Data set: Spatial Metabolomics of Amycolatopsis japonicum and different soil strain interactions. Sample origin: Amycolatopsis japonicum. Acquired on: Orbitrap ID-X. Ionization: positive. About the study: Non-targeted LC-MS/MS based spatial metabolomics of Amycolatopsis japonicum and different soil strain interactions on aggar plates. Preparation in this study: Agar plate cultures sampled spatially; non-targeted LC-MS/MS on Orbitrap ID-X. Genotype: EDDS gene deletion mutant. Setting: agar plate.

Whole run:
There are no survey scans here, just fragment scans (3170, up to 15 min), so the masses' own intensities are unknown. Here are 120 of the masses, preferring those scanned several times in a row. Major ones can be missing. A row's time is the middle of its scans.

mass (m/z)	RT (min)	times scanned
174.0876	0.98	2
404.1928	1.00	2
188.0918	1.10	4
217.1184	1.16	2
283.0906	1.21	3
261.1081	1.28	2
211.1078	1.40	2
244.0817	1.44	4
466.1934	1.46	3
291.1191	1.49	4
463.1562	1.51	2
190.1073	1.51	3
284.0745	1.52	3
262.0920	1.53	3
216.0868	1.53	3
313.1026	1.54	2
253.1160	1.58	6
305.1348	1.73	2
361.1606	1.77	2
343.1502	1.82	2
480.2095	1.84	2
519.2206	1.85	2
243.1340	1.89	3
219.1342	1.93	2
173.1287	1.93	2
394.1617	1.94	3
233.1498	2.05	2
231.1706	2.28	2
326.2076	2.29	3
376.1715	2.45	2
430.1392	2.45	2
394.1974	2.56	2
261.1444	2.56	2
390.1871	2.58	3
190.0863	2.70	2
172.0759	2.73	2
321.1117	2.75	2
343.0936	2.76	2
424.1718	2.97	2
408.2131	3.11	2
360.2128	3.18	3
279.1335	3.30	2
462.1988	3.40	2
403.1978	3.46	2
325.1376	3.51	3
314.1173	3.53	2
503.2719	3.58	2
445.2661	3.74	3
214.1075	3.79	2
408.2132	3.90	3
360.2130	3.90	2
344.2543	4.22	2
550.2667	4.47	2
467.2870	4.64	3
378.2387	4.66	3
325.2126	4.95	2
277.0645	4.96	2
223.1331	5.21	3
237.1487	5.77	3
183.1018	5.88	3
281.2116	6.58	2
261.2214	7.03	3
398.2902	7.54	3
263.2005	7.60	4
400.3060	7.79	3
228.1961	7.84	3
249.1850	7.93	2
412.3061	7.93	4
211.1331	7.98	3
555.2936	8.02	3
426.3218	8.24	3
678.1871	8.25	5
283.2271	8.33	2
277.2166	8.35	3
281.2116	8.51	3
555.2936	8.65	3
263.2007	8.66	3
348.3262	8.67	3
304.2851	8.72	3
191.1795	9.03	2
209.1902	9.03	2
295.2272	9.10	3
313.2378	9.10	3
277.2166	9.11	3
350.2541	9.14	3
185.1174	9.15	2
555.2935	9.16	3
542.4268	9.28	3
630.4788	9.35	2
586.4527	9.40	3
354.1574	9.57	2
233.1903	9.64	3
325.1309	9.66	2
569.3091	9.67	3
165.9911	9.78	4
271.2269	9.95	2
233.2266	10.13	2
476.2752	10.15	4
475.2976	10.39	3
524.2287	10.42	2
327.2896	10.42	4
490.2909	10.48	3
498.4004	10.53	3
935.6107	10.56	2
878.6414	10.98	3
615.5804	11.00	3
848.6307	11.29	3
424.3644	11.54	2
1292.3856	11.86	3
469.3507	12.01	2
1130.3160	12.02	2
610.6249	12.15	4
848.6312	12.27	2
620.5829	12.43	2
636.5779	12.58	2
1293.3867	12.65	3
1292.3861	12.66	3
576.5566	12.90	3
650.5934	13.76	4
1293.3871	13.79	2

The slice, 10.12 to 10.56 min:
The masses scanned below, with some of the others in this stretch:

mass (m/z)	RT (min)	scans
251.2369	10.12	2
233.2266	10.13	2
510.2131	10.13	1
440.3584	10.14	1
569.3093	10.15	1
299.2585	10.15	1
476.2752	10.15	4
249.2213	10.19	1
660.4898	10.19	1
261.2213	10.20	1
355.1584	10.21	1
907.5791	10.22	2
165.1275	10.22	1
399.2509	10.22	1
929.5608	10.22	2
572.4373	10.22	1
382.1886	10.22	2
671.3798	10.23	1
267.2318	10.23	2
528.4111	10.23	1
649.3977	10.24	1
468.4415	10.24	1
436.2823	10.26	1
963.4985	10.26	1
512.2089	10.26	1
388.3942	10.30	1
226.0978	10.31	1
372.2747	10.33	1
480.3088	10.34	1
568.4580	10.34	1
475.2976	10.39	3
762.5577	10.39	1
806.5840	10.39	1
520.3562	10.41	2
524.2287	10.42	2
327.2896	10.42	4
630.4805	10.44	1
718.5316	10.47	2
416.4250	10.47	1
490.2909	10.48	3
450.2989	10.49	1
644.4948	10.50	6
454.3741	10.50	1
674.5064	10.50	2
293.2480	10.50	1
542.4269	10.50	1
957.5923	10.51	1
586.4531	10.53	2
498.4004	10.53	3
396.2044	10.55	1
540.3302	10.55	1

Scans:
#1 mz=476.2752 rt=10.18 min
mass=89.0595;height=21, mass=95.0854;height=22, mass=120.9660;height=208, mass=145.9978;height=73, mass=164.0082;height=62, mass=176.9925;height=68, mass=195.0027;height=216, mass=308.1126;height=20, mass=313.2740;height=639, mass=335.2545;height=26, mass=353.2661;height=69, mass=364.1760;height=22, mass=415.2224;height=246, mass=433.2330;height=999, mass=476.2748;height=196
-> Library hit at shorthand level: LPE 16:0 | C21H44NO7P | [M+Na]+.
Annotated peaks: 145.9978 C2H6NNaO3P+; 164.0082 C2H8NNaO4P+; 176.9925 C3H7NaO5P+; 195.0027 C3H9NaO6P+; 313.2740 C19H37O3+ (loss of C2H7NNaO4P); 335.2545 C19H36NaO3+ (loss of C2H8NO4P); 353.2661 C19H38NaO4+ (loss of C2H6NO3P); 415.2224 C19H37NaO6P+ (loss of C2H7NO); 433.2330 C19H39NaO7P+ (loss of C2H5N); 476.2748 C21H44NNaO7P+ precursor

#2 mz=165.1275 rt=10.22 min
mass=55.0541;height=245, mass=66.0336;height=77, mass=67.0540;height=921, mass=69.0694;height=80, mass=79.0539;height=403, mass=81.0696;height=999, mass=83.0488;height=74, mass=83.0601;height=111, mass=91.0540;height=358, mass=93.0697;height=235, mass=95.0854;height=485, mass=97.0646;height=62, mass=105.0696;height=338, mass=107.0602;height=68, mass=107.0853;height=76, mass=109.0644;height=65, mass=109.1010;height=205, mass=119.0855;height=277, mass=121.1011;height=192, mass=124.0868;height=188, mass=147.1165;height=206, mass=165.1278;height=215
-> The ion is C11H17O+. Likely class: Organooxygen compounds.
Annotated peaks: 55.0541 C4H7+ (loss of C7H10O); 67.0540 C5H7+ (loss of C6H10O); 69.0694 C5H9+ (loss of C6H8O); 79.0539 C6H7+ (loss of C5H10O); 81.0696 C6H9+ (loss of C5H8O); 83.0488 C5H7O+ (loss of C6H10); 91.0540 C7H7+ (loss of C4H10O); 93.0697 C7H9+ (loss of C4H8O); 95.0854 C7H11+ (loss of C4H6O); 97.0646 C6H9O+ (loss of C5H8); 105.0696 C8H9+ (loss of C3H8O); 107.0853 C8H11+ (loss of C3H6O); 109.0644 C7H9O+ (loss of C4H8); 109.1010 C8H13+ (loss of C3H4O); 119.0855 C9H11+ (loss of C2H6O); 121.1011 C9H13+ (loss of C2H4O); 147.1165 C11H15+ (loss of H2O); 165.1278 C11H17O+ precursor

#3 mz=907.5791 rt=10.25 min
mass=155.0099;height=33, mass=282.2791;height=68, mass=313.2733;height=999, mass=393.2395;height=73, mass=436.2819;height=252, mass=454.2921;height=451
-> Appears at about the same time as scan 1, and together they fit one molecule, C21H44NO7P, as [M+Na]+ there and [2M+H]+ here. That would make the ion C42H89N2O14P2+.
Annotated peaks: 282.2791 C18H36NO+; 313.2733 C19H37O3+; 436.2819 C21H43NO6P+; 454.2921 C21H45NO7P+

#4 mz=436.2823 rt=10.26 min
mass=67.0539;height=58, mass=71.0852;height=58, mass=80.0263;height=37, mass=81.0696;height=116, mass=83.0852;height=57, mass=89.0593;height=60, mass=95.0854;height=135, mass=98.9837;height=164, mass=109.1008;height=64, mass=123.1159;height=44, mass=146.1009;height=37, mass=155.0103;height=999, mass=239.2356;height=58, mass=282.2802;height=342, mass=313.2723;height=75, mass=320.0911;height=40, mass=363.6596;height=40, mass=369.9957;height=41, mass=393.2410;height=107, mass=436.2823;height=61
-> Probably LPE 16:0, C21H44NO7P, as [M+H-H2O]+.
Annotated peaks: 67.0539 C5H7+; 71.0852 C5H11+; 81.0696 C6H9+; 83.0852 C6H11+; 95.0854 C7H11+; 98.9837 H4O4P+; 109.1008 C8H13+; 123.1159 C9H15+; 155.0103 C3H8O5P+; 313.2723 C19H37O3+ (loss of C2H6NO3P); 393.2410 C19H38O6P+ (loss of C2H5N); 436.2823 C21H43NO6P+ precursor

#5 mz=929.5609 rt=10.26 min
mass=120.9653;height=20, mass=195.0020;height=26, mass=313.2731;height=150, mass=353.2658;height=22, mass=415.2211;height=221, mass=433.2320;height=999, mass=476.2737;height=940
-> Elutes with scan 1, and the two masses fit one molecule, C21H44NO7P, as [M+Na]+ there and [2M+Na]+ here. That would make the ion C42H88N2NaO14P2+.
Annotated peaks: 476.2737 C21H44NNaO7P+

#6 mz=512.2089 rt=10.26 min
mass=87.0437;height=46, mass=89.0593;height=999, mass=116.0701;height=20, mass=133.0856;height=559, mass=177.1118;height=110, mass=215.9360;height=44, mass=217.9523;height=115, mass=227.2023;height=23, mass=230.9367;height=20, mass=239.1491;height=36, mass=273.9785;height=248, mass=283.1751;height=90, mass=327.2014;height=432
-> Fragments with one fitting formula: 133.0856 C6H13O3+, 89.0593 C4H9O2+. Often a marker: 133.0856 (polyethylene glycol unit), 89.0593 (polyethylene glycol unit); isomers are possible. Formula candidates: C19H34N3O13+, score 0.49.

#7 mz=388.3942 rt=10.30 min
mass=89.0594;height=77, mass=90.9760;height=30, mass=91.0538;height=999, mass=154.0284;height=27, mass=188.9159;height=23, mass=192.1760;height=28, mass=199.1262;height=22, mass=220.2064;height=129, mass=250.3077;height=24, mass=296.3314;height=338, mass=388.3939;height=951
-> N-Benzyldimethylstearyl ammonium, CCCCCCCCCCCCCCCCCC[N+](C)(C)Cc1ccccc1 or a close isomer (C27H50N, [M]+). Likely class: Benzene and substituted derivatives.
Annotated peaks: 91.0538 C7H7+; 220.2064 C15H26N+ (loss of C12H24); 296.3314 C20H42N+ (loss of C7H8); 388.3939 C27H50N+ precursor

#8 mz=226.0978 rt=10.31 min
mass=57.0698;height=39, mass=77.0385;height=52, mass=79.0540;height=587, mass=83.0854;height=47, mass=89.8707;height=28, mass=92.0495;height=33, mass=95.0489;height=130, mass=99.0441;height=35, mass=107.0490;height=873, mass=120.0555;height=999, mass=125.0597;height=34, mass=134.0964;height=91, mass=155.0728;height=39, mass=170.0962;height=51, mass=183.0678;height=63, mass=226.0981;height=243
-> [M+H]+ of Drometrizole (C13H11N3O); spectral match. Cc1ccc(O)c(-n2nc3ccccc3n2)c1.
Annotated peaks: 77.0385 C6H5+ phenyl; 79.0540 C6H7+ (loss of C7H5N3O); 92.0495 C6H6N+ (loss of C7H6N2O); 95.0489 C6H7O+ (loss of C7H5N3); 107.0490 C7H7O+ from *c1cc(C)ccc1O; 120.0555 C6H6N3+ from *n1nc2ccccc2n1; 170.0962 C12H12N+ (loss of CN2O); 226.0981 C13H12N3O+ precursor

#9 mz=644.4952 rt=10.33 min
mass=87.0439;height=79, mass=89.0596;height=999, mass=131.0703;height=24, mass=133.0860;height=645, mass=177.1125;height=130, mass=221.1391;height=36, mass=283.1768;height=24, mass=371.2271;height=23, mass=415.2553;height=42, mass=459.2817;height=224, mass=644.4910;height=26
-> Ion C32H70NO11+, likely [M+NH4]+ of C32H66O11; structure open.
Annotated peaks: 87.0439 C4H7O2+; 89.0596 C4H9O2+; 133.0860 C6H13O3+; 177.1125 C8H17O4+; 644.4910 C32H70NO11+ precursor
Ranked candidates for C32H66O11 [M+NH4]+: CCCCCCCCCCCCOCCOCCOCCOCCOCCOCCOCCOCCOCCOCCO (0.37); CC(C)CC(C)CC(CC(C)C)OCCOCCOCCOCCOCCOCCOCCOCCOCCOCCO (0.06); CCCCCCCCCCC(C)OCCOCCOCCOCCOCCOCCOCCOCCOCCOCCO (in silico) (0.04); something else (0.53)

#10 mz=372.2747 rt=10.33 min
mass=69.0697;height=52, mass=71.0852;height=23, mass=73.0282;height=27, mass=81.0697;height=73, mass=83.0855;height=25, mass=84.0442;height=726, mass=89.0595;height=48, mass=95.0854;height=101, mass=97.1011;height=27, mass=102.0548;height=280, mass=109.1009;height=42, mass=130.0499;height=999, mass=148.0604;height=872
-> Ion C20H38NO5+, likely [M+H]+ of C20H37NO5; structure open.
Annotated peaks: 69.0697 C5H9+; 81.0697 C6H9+; 84.0442 C4H6NO+; 95.0854 C7H11+; 102.0548 C4H8NO2+; 109.1009 C8H13+; 130.0499 C5H8NO3+; 148.0604 C5H10NO4+
Ranked candidates for C20H37NO5 [M+H]+: 2-(pentadecanoylamino)pentanedioic acid, CCCCCCCCCCCCCCC(=O)NC(CCC(=O)O)C(=O)O (in silico) (0.10); something else (0.90)

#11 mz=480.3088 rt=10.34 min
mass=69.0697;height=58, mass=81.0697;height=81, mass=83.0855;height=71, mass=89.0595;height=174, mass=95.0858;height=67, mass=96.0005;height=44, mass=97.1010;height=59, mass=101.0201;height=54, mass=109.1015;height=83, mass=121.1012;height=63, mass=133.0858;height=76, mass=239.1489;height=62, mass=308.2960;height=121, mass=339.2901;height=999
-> LPE 18:1, C23H46NO7P, [M+H]+; lysophosphatidylethanolamine by its class-specific fragments.
Annotated peaks: 69.0697 C5H9+; 81.0697 C6H9+; 83.0855 C6H11+; 89.0595 C4H9O2+; 95.0858 C7H11+; 97.1010 C7H13+; 109.1015 C8H13+; 121.1012 C9H13+; 133.0858 C6H13O3+; 339.2901 C21H39O3+ (loss of C2H8NO4P)

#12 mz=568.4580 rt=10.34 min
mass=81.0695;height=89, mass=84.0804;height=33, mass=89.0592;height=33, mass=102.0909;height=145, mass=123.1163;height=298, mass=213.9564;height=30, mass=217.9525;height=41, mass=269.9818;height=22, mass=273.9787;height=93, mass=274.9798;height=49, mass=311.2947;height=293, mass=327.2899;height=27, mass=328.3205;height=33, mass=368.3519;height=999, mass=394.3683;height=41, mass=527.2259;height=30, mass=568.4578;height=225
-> Ion C33H62NO6+, likely [M+H]+ of C33H61NO6; structure open.
Annotated peaks: 81.0695 C6H9+; 102.0909 C5H12NO+; 123.1163 C9H15+; 311.2947 C20H39O2+; 368.3519 C23H46NO2+; 394.3683 C25H48NO2+ (loss of C8H14O4); 568.4578 C33H62NO6+ precursor
Ranked candidates for C33H61NO6 [M+H]+: CCCCCCCCCCCCCCCCCC(=O)OCCN1C(C)(C)CC(OC(=O)CCC(=O)O)CC1(C)C (in silico) (0.22); something else (0.78)

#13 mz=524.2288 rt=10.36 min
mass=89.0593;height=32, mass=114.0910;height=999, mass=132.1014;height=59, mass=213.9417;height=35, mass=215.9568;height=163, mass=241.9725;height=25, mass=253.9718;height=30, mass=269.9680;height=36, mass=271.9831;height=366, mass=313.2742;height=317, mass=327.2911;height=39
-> Fragments with one fitting formula: 132.1014 C6H14NO2+, 114.0910 C6H12NO+. Formula candidates: C24H39NNaO8S+, score 0.10.

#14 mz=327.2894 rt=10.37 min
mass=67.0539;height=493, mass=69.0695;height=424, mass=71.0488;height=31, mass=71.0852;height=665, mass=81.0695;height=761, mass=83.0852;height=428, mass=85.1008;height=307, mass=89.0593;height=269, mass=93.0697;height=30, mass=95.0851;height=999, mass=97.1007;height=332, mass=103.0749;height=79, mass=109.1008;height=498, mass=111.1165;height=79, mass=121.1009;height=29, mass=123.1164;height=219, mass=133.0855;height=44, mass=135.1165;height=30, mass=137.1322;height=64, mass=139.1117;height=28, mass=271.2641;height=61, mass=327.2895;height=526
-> The ion is C20H39O3+.
Annotated peaks: 67.0539 C5H7+; 69.0695 C5H9+; 71.0852 C5H11+; 81.0695 C6H9+; 83.0852 C6H11+; 85.1008 C6H13+; 95.0851 C7H11+; 97.1007 C7H13+; 103.0749 C5H11O2+; 109.1008 C8H13+; 111.1165 C8H15+; 123.1164 C9H15+; 137.1322 C10H17+ (loss of C10H22O3); 327.2895 C20H39O3+ precursor

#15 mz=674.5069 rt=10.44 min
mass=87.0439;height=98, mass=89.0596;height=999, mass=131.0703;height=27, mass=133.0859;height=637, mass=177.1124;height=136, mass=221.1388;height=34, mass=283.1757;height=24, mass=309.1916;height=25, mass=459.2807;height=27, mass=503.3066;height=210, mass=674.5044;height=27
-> Ion C33H72NO12+, likely [M+NH4]+ of C33H68O12; structure open. Likely class: Organooxygen compounds.
Annotated peaks: 87.0439 C4H7O2+; 89.0596 C4H9O2+; 133.0859 C6H13O3+; 177.1124 C8H17O4+; 503.3066 C22H47O12+ (loss of C11H25N); 674.5044 C33H72NO12+ precursor
Ranked candidates for C33H68O12 [M+NH4]+: CCCCCCCCCCCOCCOCCOCCOCCOCCOCCOCCOCCOCCOCCOCCO (0.26); CCCCCCCCCC(C)OCCOCCOCCOCCOCCOCCOCCOCCOCCOCCOCCO (in silico) (0.04); something else (0.70)

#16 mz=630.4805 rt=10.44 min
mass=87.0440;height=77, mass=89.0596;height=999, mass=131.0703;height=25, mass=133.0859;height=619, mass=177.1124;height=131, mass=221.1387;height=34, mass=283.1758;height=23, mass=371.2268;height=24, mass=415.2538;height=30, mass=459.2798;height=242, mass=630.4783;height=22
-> Ion C31H68NO11+, likely [M+NH4]+ of C31H64O11; structure open.
Annotated peaks: 87.0440 C4H7O2+; 89.0596 C4H9O2+; 133.0859 C6H13O3+; 177.1124 C8H17O4+; 459.2798 C20H43O11+ (loss of C11H25N); 630.4783 C31H68NO11+ precursor
Ranked candidates for C31H64O11 [M+NH4]+: CCCCCCCCCCCOCCOCCOCCOCCOCCOCCOCCOCCOCCOCCO (0.13); CCCCCCCCCC(C)OCCOCCOCCOCCOCCOCCOCCOCCOCCOCCO (in silico) (0.03); something else (0.84)

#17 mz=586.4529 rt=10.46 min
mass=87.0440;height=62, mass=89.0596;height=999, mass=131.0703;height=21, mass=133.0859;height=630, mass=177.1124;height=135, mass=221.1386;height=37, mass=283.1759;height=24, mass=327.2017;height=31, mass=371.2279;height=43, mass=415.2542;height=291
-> Ion C29H64NO10+, likely [M+NH4]+ of C29H60O10; structure open. Likely class: Organooxygen compounds.
Annotated peaks: 87.0440 C4H7O2+; 89.0596 C4H9O2+; 133.0859 C6H13O3+; 177.1124 C8H17O4+; 371.2279 C16H35O9+; 415.2542 C18H39O10+ (loss of C11H25N)
Ranked candidates for C29H60O10 [M+NH4]+: CCCCCCCCCCCOCCOCCOCCOCCOCCOCCOCCOCCOCCO (0.17); CCCCCCCCCC(C)OCCOCCOCCOCCOCCOCCOCCOCCOCCO (in silico) (0.05); something else (0.78)

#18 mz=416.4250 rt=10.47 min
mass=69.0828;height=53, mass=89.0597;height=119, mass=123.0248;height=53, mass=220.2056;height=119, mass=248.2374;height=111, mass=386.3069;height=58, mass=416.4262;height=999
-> Tentative composition C29H54N+.

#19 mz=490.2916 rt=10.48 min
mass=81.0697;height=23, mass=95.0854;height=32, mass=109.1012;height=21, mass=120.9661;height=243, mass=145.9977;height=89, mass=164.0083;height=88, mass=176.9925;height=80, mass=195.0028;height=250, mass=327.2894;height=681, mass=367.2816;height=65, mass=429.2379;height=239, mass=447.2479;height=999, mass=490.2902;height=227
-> The ion is C22H46NNaO7P+. Likely class: Glycerophospholipids.
Annotated peaks: 145.9977 C2H6NNaO3P+; 164.0083 C2H8NNaO4P+; 176.9925 C3H7NaO5P+; 195.0028 C3H9NaO6P+; 327.2894 C20H39O3+ (loss of C2H7NNaO4P); 367.2816 C20H40NaO4+ (loss of C2H6NO3P); 429.2379 C20H39NaO6P+ (loss of C2H7NO); 447.2479 C20H41NaO7P+ (loss of C2H5N); 490.2902 C22H46NNaO7P+ precursor

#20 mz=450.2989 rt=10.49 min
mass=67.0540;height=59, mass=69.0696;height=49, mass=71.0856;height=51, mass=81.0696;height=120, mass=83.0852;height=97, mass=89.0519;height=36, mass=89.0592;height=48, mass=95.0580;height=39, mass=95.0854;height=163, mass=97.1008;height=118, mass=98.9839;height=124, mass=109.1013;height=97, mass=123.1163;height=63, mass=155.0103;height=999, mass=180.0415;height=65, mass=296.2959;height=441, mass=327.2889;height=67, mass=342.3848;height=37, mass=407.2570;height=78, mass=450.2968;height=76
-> Tentative composition C22H45NO6P+.
Annotated peaks: 67.0540 C5H7+; 69.0696 C5H9+; 71.0856 C5H11+; 81.0696 C6H9+; 83.0852 C6H11+; 95.0854 C7H11+; 97.1008 C7H13+; 98.9839 H4O4P+; 109.1013 C8H13+; 123.1163 C9H15+; 155.0103 C3H8O5P+; 180.0415 C5H11NO4P+; 327.2889 C20H39O3+ (loss of C2H6NO3P); 450.2968 C22H45NO6P+ precursor

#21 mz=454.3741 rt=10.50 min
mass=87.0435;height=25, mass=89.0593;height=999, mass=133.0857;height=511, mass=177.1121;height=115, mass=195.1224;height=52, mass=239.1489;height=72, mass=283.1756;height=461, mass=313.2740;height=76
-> Ion C23H52NO7+, likely [M+NH4]+ of C23H48O7; structure open.
Annotated peaks: 89.0593 C4H9O2+; 133.0857 C6H13O3+; 177.1121 C8H17O4+; 195.1224 C8H19O5+; 239.1489 C10H23O6+; 283.1756 C12H27O7+ (loss of C11H25N)
Ranked candidates for C23H48O7 [M+NH4]+: CCCCCCCCCCCOCCOCCOCCOCCOCCOCCO (0.13); CCCCCCCCCC(C)OCCOCCOCCOCCOCCOCCO (in silico) (0.11); CCCCCCC(CCCC)OCCOCCOCCOCCOCCOCCO (0.03); CCCCCCCCC(CC)OCCOCCOCCOCCOCCOCCO (in silico) (0.03); something else (0.70)

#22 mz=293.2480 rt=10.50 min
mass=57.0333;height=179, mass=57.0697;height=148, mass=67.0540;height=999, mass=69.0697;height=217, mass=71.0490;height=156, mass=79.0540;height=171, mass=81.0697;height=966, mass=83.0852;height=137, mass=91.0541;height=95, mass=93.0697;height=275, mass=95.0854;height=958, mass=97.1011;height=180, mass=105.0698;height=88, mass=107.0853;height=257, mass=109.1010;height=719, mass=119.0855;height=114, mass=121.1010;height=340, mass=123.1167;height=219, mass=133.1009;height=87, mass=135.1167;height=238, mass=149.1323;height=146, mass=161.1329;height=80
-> Tentatively the lipid FA 18:3 methyl ester (C19H32O2, [M+H]+).
Annotated peaks: 57.0333 C3H5O+; 57.0697 C4H9+; 67.0540 C5H7+; 69.0697 C5H9+; 71.0490 C4H7O+; 79.0540 C6H7+; 81.0697 C6H9+; 83.0852 C6H11+; 91.0541 C7H7+; 93.0697 C7H9+; 95.0854 C7H11+ (loss of C12H22O2); 97.1011 C7H13+ (loss of C12H20O2); 105.0698 C8H9+ (loss of C11H24O2); 107.0853 C8H11+ (loss of C11H22O2); 109.1010 C8H13+ (loss of C11H20O2); 119.0855 C9H11+ (loss of C10H22O2); 121.1010 C9H13+ (loss of C10H20O2); 123.1167 C9H15+ (loss of C10H18O2); 133.1009 C10H13+ (loss of C9H20O2); 135.1167 C10H15+ (loss of C9H18O2); 149.1323 C11H17+ (loss of C8H16O2); 161.1329 C12H17+ (loss of C7H16O2)

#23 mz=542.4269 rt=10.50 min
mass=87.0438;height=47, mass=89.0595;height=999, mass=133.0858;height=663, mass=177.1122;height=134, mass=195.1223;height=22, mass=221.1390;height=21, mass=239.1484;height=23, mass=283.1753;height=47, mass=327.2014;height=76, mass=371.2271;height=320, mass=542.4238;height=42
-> Ion C27H60NO9+, likely [M+NH4]+ of C27H56O9; structure open.
Annotated peaks: 87.0438 C4H7O2+; 89.0595 C4H9O2+; 133.0858 C6H13O3+; 177.1122 C8H17O4+; 283.1753 C12H27O7+; 327.2014 C14H31O8+; 371.2271 C16H35O9+ (loss of C11H25N); 542.4238 C27H60NO9+ precursor
Ranked candidates for C27H56O9 [M+NH4]+: CCCCCCCCCCCOCCOCCOCCOCCOCCOCCOCCOCCO (0.13); something else (0.87)

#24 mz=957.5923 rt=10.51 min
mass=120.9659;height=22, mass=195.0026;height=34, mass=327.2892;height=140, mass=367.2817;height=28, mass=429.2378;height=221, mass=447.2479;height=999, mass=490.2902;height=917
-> Ion C44H92N2NaO14P2+, likely [2M+Na]+ of C22H46NO7P; structure open. This ion alone may not settle the call.
Annotated peaks: 490.2902 C22H46NNaO7P+

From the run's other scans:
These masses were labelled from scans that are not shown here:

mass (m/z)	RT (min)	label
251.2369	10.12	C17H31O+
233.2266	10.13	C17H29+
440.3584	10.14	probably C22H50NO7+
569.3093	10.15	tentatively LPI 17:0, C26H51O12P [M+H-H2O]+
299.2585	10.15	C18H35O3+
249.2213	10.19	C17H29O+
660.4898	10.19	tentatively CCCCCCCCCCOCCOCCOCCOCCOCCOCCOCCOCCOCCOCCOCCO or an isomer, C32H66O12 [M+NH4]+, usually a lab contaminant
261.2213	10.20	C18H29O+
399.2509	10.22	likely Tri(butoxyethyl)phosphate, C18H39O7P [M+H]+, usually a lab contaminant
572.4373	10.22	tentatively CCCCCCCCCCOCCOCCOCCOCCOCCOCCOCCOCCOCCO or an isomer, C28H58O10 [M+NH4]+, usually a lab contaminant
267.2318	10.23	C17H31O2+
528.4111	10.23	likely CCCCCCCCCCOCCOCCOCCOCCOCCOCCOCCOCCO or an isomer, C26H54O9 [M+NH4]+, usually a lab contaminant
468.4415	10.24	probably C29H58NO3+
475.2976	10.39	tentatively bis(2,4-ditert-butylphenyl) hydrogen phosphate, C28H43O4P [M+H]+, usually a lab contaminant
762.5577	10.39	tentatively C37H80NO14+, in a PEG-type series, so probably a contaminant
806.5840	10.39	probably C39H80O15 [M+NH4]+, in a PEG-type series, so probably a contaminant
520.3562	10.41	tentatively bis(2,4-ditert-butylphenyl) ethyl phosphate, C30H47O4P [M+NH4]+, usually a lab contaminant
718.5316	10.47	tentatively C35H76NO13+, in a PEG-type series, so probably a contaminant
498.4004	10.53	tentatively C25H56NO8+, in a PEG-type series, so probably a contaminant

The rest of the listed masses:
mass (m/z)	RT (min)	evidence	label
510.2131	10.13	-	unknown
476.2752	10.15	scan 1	putatively LPE 16:0, C21H44NO7P [M+Na]+
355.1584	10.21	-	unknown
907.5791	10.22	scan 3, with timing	probably [2M+H]+ of the molecule that gives 476.2752 (putatively LPE 16:0)
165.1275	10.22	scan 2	C11H17O+
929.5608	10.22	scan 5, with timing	probably [2M+Na]+ of the molecule that gives 476.2752 (putatively LPE 16:0)
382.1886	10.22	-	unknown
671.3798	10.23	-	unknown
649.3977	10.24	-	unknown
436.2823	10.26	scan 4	likely LPE 16:0, C21H44NO7P [M+H-H2O]+
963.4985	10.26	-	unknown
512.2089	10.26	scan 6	unknown
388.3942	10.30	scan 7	N-Benzyldimethylstearyl ammonium or an isomer, C27H50N [M]+, usually a lab contaminant
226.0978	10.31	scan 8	putatively Drometrizole, C13H11N3O [M+H]+, usually a lab contaminant
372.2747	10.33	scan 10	probably C20H37NO5 [M+H]+
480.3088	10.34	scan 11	LPE 18:1, C23H46NO7P [M+H]+
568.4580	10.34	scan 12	probably C33H61NO6 [M+H]+
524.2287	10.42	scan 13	unknown
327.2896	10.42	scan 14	C20H39O3+
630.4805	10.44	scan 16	probably C31H64O11 [M+NH4]+, in a PEG-type series, so probably a contaminant
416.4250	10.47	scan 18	tentatively C29H54N+
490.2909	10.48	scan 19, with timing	probably [M+Na]+ of the molecule that gives 957.5923 (C22H46NO7P)
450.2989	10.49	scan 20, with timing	probably [M+H-H2O]+ of the molecule that gives 957.5923 (C22H46NO7P)
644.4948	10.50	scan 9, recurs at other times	probably C32H66O11 [M+NH4]+ (perhaps background, or a peak's tail)
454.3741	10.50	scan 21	probably C23H48O7 [M+NH4]+, in a PEG-type series, so probably a contaminant
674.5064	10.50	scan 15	probably C33H68O12 [M+NH4]+, in a PEG-type series, so probably a contaminant
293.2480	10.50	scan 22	tentatively FA 18:3 methyl ester, C19H32O2 [M+H]+
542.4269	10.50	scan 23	probably C27H56O9 [M+NH4]+, in a PEG-type series, so probably a contaminant
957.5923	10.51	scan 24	probably C22H46NO7P [2M+Na]+
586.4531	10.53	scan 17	probably C29H60O10 [M+NH4]+, in a PEG-type series, so probably a contaminant
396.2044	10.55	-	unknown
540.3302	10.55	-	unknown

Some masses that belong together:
- At 10.15 min, 3 masses probably come from one molecule, putatively LPE 16:0 (C21H44NO7P): 476.2752 [M+Na]+, 907.5791 [2M+H]+ and 929.5608 [2M+Na]+.
- At 10.51 min, 3 masses probably come from one molecule, C22H46NO7P: 957.5923 [2M+Na]+, 490.2909 [M+Na]+ and 450.2989 [M+H-H2O]+.